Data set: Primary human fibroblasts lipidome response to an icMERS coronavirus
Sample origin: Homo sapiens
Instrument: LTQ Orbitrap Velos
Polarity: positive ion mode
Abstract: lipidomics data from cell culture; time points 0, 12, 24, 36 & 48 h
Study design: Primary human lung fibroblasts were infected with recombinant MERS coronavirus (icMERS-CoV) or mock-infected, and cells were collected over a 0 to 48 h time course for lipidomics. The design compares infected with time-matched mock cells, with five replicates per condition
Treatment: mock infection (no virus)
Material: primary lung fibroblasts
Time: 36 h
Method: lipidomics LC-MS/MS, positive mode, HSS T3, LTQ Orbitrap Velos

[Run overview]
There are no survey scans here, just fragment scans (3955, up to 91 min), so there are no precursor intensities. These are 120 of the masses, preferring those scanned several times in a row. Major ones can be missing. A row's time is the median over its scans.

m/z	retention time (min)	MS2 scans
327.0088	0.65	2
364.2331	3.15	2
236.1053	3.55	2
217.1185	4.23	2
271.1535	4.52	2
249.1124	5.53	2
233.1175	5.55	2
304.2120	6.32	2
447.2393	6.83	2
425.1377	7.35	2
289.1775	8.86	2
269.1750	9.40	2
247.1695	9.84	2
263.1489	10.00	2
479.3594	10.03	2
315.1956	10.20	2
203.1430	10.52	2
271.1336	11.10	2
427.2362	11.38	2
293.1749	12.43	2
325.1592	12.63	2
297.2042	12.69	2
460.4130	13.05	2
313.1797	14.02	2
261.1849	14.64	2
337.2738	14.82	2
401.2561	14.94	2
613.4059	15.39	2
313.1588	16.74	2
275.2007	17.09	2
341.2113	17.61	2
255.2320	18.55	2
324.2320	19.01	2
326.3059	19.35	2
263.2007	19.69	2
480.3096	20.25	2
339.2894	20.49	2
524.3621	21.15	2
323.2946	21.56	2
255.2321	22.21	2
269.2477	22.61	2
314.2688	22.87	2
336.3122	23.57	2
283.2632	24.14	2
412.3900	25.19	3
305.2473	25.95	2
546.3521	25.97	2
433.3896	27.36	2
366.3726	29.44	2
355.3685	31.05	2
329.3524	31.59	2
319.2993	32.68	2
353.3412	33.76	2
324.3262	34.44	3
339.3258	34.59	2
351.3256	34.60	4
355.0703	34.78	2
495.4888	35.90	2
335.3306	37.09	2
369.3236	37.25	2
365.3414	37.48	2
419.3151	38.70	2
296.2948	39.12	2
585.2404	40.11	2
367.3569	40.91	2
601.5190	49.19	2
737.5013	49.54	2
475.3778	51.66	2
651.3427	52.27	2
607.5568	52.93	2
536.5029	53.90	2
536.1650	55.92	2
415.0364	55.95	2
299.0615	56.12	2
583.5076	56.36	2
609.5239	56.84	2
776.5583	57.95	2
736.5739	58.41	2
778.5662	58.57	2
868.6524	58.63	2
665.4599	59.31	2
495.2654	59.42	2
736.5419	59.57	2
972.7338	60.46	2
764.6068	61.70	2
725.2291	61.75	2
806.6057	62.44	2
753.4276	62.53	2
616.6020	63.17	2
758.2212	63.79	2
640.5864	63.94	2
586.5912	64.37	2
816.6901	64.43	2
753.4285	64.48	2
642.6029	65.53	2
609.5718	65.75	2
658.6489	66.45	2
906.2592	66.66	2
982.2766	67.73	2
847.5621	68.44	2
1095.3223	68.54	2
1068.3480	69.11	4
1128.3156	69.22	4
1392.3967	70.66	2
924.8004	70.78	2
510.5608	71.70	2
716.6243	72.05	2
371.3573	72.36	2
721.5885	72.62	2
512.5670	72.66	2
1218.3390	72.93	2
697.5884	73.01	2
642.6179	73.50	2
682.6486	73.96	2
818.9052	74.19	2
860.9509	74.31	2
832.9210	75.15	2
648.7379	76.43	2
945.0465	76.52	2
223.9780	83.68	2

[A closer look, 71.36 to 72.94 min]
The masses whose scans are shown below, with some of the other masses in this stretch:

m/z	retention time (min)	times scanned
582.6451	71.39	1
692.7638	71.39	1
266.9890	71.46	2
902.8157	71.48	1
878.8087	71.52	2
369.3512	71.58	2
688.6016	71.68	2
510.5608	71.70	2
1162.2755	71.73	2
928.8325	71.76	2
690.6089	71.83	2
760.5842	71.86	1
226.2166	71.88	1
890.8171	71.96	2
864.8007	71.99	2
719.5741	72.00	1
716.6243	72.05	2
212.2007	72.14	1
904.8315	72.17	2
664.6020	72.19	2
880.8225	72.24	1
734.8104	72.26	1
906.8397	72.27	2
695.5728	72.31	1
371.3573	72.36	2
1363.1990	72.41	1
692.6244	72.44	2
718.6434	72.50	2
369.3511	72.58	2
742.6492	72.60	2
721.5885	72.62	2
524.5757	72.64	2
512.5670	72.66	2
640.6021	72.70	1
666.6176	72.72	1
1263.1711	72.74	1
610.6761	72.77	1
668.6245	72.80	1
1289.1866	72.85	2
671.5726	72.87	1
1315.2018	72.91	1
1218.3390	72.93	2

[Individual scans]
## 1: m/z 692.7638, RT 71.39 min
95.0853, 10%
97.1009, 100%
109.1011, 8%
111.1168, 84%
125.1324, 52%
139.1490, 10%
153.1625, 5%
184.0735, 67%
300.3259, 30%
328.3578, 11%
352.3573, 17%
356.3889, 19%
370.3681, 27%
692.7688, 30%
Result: Small ions: 125.1324 C9H17+, 111.1168 C8H15+, 109.1011 C8H13+, 97.1009 C7H13+, 95.0853 C7H11+. No confident formula. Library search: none.

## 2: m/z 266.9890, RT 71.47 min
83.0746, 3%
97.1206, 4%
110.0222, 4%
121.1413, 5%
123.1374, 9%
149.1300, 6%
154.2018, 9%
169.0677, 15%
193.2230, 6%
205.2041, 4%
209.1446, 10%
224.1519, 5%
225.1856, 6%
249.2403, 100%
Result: Reads as inorganic or metal-containing ion. This scan alone may not settle the call.

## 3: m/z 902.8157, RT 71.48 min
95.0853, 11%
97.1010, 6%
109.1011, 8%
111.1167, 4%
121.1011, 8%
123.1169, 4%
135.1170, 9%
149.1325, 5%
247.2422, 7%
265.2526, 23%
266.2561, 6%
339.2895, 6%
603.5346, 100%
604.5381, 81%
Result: Level 3: TG 54:3 | C57H104O6 | [M+NH4]+.
Annotated peaks: m/z 603.5346 C39H71O4+; m/z 339.2895 C21H39O3+; m/z 265.2526 C18H33O+; m/z 247.2422 C18H31+; m/z 149.1325 C11H17+; m/z 135.1170 C10H15+; m/z 121.1011 C9H13+; m/z 109.1011 C8H13+; m/z 97.1010 C7H13+; m/z 95.0853 C7H11+

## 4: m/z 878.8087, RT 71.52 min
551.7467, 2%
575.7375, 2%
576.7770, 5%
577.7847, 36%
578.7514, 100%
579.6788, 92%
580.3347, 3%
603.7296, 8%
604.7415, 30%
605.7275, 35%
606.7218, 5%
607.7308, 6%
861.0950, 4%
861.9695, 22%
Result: Best ion formula, uncertain: C55H106NO6+. The selected precursor is its M+2 isotope peak.

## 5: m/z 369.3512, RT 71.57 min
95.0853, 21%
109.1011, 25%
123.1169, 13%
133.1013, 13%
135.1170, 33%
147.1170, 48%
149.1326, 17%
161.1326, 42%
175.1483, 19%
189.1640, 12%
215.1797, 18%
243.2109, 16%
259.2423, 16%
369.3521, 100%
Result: Ion formula C27H45+; adduct and structure open. Likely class: Steroids and steroid derivatives.
Annotated peaks: m/z 369.3521 C27H45+ (precursor); m/z 259.2423 C19H31+; m/z 243.2109 C18H27+; m/z 215.1797 C16H23+; m/z 189.1640 C14H21+; m/z 175.1483 C13H19+; m/z 161.1326 C12H17+; m/z 149.1326 C11H17+; m/z 147.1170 C11H15+; m/z 135.1170 C10H15+; m/z 133.1013 C10H13+; m/z 123.1169 C9H15+; m/z 109.1011 C8H13+; m/z 95.0853 C7H11+

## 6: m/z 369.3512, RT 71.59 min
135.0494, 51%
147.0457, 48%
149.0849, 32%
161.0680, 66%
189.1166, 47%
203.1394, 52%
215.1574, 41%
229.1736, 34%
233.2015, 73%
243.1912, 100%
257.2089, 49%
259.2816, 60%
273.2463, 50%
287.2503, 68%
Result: Ion formula C27H45+; adduct and structure open. This scan alone may not settle the call. Some main peaks are unassigned, so the spectrum may be mixed.

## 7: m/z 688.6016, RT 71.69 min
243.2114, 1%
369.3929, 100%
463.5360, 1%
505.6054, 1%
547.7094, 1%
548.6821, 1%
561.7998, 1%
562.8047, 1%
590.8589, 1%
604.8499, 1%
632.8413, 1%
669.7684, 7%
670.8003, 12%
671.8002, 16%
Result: Best ion formula, uncertain: C47H78NO2+. This scan alone may not settle the call.

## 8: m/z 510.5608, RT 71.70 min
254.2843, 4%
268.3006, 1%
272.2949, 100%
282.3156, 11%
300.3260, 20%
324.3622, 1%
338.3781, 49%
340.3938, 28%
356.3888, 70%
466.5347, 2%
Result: Likely formula C34H72NO ([M]+, ion C34H72NO+).
Annotated peaks: m/z 356.3888 C23H50NO+; m/z 340.3938 C23H50N+; m/z 338.3781 C23H48N+; m/z 300.3260 C19H42NO+; m/z 282.3156 C19H40N+; m/z 272.2949 C17H38NO+
Structure candidates for C34H72NO [M]+, most likely first: CCCCCCCCCCCCCCCCC[N+](CCO)(CCCC)CCCCCCCCCCC (in silico), p=0.14; something else, p=0.86

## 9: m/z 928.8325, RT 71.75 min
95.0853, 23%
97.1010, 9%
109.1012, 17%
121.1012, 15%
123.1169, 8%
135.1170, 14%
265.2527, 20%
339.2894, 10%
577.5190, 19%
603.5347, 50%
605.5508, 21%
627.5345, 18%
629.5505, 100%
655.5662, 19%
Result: Level 3: TG 56:4 | C59H106O6 | [M+NH4]+. Sum composition; the individual chains are not resolved.
Annotated peaks: m/z 655.5662 C43H75O4+; m/z 629.5505 C41H73O4+; m/z 627.5345 C41H71O4+; m/z 605.5508 C39H73O4+; m/z 603.5347 C39H71O4+; m/z 577.5190 C37H69O4+; m/z 339.2894 C21H39O3+; m/z 265.2527 C18H33O+; m/z 135.1170 C10H15+; m/z 123.1169 C9H15+; m/z 121.1012 C9H13+; m/z 109.1012 C8H13+; m/z 97.1010 C7H13+; m/z 95.0853 C7H11+

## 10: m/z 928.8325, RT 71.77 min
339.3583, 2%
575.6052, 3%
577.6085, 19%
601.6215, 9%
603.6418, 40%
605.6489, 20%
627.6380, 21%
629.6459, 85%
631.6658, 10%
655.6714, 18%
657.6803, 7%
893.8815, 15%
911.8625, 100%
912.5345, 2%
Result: Best ion formula, uncertain: C59H110NO6+.

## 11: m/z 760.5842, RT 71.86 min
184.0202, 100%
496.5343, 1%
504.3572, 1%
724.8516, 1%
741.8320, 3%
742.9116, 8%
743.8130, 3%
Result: Ion formula C42H83NO8P+; adduct and structure open. This scan alone may not settle the call.

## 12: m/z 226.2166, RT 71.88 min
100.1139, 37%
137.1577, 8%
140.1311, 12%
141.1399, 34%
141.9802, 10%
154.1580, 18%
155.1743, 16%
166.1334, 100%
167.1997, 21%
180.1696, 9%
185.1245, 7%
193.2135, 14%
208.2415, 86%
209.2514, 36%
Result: Best ion formula, uncertain: C14H28NO+. This scan alone may not settle the call. Some main peaks are unassigned, so the spectrum may be mixed.

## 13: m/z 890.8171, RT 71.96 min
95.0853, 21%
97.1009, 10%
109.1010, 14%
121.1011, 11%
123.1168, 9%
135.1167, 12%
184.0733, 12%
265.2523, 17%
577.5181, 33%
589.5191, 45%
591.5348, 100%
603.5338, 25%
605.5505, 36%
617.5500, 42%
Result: triacylglycerol; TG 53:2; C56H104O6; [M+NH4]+.
Annotated peaks: m/z 617.5500 C40H73O4+; m/z 605.5505 C39H73O4+; m/z 603.5338 C39H71O4+; m/z 591.5348 C38H71O4+; m/z 589.5191 C38H69O4+; m/z 577.5181 C37H69O4+; m/z 265.2523 C18H33O+; m/z 135.1167 C10H15+; m/z 123.1168 C9H15+; m/z 121.1011 C9H13+; m/z 109.1010 C8H13+; m/z 97.1009 C7H13+; m/z 95.0853 C7H11+

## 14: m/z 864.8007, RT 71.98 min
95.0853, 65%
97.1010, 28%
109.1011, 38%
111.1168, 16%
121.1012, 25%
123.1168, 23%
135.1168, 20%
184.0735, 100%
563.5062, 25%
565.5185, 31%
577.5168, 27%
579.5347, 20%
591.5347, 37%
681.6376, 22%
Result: Lipid: TG 51:1 (C54H102O6, [M+NH4]+). Only the total of carbons and double bonds is known.
Annotated peaks: m/z 681.6376 C43H85O5+; m/z 591.5347 C38H71O4+; m/z 579.5347 C37H71O4+; m/z 577.5168 C37H69O4+; m/z 565.5185 C36H69O4+; m/z 135.1168 C10H15+; m/z 123.1168 C9H15+; m/z 121.1012 C9H13+; m/z 111.1168 C8H15+; m/z 109.1011 C8H13+; m/z 97.1010 C7H13+; m/z 95.0853 C7H11+

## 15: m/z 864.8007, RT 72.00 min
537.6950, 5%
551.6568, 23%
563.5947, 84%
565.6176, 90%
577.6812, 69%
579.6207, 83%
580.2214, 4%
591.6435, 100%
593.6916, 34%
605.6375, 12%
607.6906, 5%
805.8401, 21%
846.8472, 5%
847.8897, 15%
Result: Best ion formula, uncertain: C54H106NO6+.

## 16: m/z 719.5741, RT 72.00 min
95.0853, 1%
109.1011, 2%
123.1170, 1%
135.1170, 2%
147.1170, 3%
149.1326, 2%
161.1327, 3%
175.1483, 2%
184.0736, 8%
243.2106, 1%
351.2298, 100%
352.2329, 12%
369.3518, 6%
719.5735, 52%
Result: Likely the lipid CE 22:6 (C49H76O2, [M+Na]+).
Annotated peaks: m/z 719.5735 C49H76NaO2+ (precursor); m/z 369.3518 C27H45+; m/z 351.2298 C22H32NaO2+

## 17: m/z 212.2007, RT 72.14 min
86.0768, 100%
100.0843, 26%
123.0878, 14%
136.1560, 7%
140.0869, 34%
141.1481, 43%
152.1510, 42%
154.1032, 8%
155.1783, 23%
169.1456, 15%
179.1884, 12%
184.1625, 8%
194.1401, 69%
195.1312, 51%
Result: Best ion formula, uncertain: C13H26NO+. Some main peaks are unassigned, so the spectrum may be mixed.

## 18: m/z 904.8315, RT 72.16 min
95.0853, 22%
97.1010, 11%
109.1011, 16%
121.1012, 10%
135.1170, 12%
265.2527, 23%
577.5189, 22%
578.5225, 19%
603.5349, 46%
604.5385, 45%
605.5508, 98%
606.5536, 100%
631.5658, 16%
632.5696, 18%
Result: [M+NH4]+ of TG 54:2, C57H106O6 (rule-based lipid annotation). Only the total of carbons and double bonds is known.
Annotated peaks: m/z 631.5658 C41H75O4+; m/z 605.5508 C39H73O4+; m/z 603.5349 C39H71O4+; m/z 577.5189 C37H69O4+; m/z 265.2527 C18H33O+; m/z 135.1170 C10H15+; m/z 121.1012 C9H13+; m/z 109.1011 C8H13+; m/z 97.1010 C7H13+; m/z 95.0853 C7H11+

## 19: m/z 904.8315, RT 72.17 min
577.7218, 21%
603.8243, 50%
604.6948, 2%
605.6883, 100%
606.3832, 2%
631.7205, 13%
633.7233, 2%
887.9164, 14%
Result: Best ion formula, uncertain: C57H110NO6+.

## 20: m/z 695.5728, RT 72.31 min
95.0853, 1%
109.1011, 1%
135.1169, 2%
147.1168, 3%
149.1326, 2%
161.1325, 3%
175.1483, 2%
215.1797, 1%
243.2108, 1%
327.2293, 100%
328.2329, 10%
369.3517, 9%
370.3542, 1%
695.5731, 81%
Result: Likely the lipid CE 20:4 (C47H76O2, [M+Na]+).
Annotated peaks: m/z 695.5731 C47H76NaO2+ (precursor); m/z 369.3517 C27H45+; m/z 327.2293 C20H32NaO2+

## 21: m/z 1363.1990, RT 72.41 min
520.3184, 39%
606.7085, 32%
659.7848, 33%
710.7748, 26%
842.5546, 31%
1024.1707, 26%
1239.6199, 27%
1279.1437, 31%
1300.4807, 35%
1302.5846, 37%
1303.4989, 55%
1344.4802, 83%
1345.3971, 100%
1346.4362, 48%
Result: Best ion formula, uncertain: C94H156NO4+. This ion alone may not settle the call.

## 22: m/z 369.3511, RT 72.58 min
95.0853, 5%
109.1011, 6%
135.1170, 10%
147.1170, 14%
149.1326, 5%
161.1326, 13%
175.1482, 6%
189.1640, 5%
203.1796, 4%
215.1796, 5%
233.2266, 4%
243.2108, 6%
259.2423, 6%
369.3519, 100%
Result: Ion formula C27H45+; adduct and structure open. Likely class: Steroids and steroid derivatives.
Annotated peaks: m/z 369.3519 C27H45+ (precursor); m/z 259.2423 C19H31+; m/z 243.2108 C18H27+; m/z 233.2266 C17H29+; m/z 215.1796 C16H23+; m/z 203.1796 C15H23+; m/z 189.1640 C14H21+; m/z 175.1482 C13H19+; m/z 161.1326 C12H17+; m/z 149.1326 C11H17+; m/z 147.1170 C11H15+; m/z 135.1170 C10H15+; m/z 109.1011 C8H13+; m/z 95.0853 C7H11+

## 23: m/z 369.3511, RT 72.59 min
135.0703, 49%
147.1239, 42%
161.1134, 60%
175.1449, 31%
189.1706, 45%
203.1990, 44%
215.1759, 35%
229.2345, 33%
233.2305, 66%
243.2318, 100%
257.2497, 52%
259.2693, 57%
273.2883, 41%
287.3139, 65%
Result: Ion formula C27H45+; adduct and structure open. This scan alone may not settle the call. Some main peaks are unassigned, so the spectrum may be mixed.

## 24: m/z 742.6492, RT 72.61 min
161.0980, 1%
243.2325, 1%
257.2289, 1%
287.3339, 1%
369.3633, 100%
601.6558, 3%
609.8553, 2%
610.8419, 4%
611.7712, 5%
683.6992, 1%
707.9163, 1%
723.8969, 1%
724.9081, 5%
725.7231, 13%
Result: Best ion formula, uncertain: C51H84NO2+. This scan alone may not settle the call.

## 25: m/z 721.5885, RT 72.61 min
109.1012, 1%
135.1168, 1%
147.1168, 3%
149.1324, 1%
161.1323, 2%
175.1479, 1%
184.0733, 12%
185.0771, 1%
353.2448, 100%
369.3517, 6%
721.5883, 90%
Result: Tentatively the lipid CE 22:5 (C49H78O2, [M+Na]+).
Annotated peaks: m/z 721.5883 C49H78NaO2+ (precursor); m/z 369.3517 C27H45+; m/z 353.2448 C22H34NaO2+

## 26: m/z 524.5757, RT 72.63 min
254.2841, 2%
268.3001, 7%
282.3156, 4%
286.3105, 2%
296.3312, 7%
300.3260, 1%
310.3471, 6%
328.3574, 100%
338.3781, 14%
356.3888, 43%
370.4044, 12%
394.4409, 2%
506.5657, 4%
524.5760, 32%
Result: Ion formula C35H74NO+; adduct and structure open. Likely class: Organonitrogen compounds.
Annotated peaks: m/z 524.5760 C35H74NO+ (precursor); m/z 370.4044 C24H52NO+; m/z 356.3888 C23H50NO+; m/z 338.3781 C23H48N+; m/z 328.3574 C21H46NO+; m/z 310.3471 C21H44N+; m/z 296.3312 C20H42N+; m/z 282.3156 C19H40N+; m/z 268.3001 C18H38N+

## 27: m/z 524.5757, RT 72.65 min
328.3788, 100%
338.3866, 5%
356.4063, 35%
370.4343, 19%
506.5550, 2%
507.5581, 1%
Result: Ion formula C35H74NO+; adduct and structure open. This scan alone may not settle the call. Some main peaks are unassigned, so the spectrum may be mixed.

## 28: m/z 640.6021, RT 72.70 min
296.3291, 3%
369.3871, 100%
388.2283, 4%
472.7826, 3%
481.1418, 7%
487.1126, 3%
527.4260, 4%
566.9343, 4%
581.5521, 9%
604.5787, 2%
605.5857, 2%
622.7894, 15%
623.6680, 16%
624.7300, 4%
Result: Best ion formula, uncertain: C43H78NO2+. This scan alone may not settle the call. Some main peaks are unassigned, so the spectrum may be mixed.

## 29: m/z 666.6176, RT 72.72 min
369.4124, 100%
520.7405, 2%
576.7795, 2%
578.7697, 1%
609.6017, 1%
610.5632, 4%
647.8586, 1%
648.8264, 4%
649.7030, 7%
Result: Ion formula C45H80NO2+; adduct and structure open. This scan alone may not settle the call.

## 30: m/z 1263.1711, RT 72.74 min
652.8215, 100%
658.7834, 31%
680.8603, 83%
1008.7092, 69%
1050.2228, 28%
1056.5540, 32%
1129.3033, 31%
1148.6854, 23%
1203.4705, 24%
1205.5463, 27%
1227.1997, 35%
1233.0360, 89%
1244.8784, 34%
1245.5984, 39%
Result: Best ion formula, uncertain: C86H152NO4+. This ion alone may not settle the call.

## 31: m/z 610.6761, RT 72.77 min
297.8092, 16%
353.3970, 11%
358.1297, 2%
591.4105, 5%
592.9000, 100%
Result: Reads as inorganic or metal-containing ion.

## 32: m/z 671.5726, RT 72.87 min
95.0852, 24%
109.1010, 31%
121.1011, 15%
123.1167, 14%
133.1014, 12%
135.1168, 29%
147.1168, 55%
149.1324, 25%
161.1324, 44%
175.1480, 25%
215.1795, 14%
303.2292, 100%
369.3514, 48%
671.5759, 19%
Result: Tentatively the lipid CE 18:2 (C45H76O2, [M+Na]+).
Annotated peaks: m/z 671.5759 C45H76NaO2+ (precursor); m/z 369.3514 C27H45+; m/z 303.2292 C18H32NaO2+; m/z 215.1795 C16H23+; m/z 175.1480 C13H19+; m/z 161.1324 C12H17+; m/z 149.1324 C11H17+; m/z 147.1168 C11H15+; m/z 135.1168 C10H15+; m/z 133.1014 C10H13+; m/z 123.1167 C9H15+; m/z 121.1011 C9H13+; m/z 109.1010 C8H13+; m/z 95.0852 C7H11+

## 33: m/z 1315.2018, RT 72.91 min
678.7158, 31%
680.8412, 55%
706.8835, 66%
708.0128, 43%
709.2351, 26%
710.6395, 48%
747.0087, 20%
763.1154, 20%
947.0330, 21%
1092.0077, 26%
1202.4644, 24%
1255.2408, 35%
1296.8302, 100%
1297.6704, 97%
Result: Ion formula C90H156NO4+; adduct and structure open. This ion alone may not settle the call.

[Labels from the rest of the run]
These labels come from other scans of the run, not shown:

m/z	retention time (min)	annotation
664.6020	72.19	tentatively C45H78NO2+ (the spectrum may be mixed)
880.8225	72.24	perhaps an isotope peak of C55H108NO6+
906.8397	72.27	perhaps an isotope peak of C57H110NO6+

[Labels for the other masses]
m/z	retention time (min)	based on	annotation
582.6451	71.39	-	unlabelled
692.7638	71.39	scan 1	unlabelled
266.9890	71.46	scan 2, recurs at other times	probably an inorganic or metal-containing ion (perhaps background, or a peak's tail)
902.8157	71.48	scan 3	TG 54:3, C57H104O6 [M+NH4]+
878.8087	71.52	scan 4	perhaps an isotope peak of C55H106NO6+
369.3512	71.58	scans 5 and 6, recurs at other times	C27H45+ (perhaps background, or a peak's tail)
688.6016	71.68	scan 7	tentatively C47H78NO2+
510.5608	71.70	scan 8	probably C34H72NO [M]+
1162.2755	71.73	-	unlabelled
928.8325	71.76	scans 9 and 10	TG 56:4, C59H106O6 [M+NH4]+
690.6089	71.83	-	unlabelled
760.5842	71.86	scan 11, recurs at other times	probably C42H83NO8P+ (perhaps background, or a peak's tail)
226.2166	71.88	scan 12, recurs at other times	tentatively C14H28NO+ (the spectrum may be mixed) (perhaps background, or a peak's tail)
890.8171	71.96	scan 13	TG 53:2, C56H104O6 [M+NH4]+
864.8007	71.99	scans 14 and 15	TG 51:1, C54H102O6 [M+NH4]+
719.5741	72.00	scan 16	likely CE 22:6, C49H76O2 [M+Na]+
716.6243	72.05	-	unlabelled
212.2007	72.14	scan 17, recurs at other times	tentatively C13H26NO+ (the spectrum may be mixed) (perhaps background, or a peak's tail)
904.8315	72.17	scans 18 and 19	TG 54:2, C57H106O6 [M+NH4]+
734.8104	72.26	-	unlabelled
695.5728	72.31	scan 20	likely CE 20:4, C47H76O2 [M+Na]+
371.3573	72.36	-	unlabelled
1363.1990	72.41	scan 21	tentatively C94H156NO4+
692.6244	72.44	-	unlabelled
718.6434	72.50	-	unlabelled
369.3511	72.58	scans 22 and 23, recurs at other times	C27H45+ (perhaps background, or a peak's tail)
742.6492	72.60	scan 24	tentatively C51H84NO2+
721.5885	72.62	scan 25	tentatively CE 22:5, C49H78O2 [M+Na]+
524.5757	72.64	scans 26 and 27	C35H74NO+
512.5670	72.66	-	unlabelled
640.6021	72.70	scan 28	tentatively C43H78NO2+ (the spectrum may be mixed)
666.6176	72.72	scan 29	probably C45H80NO2+
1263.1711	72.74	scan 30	tentatively C86H152NO4+
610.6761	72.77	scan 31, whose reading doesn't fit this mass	unlabelled
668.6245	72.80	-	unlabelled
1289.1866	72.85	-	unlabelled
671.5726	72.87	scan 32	tentatively CE 18:2, C45H76O2 [M+Na]+
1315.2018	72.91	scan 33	probably C90H156NO4+
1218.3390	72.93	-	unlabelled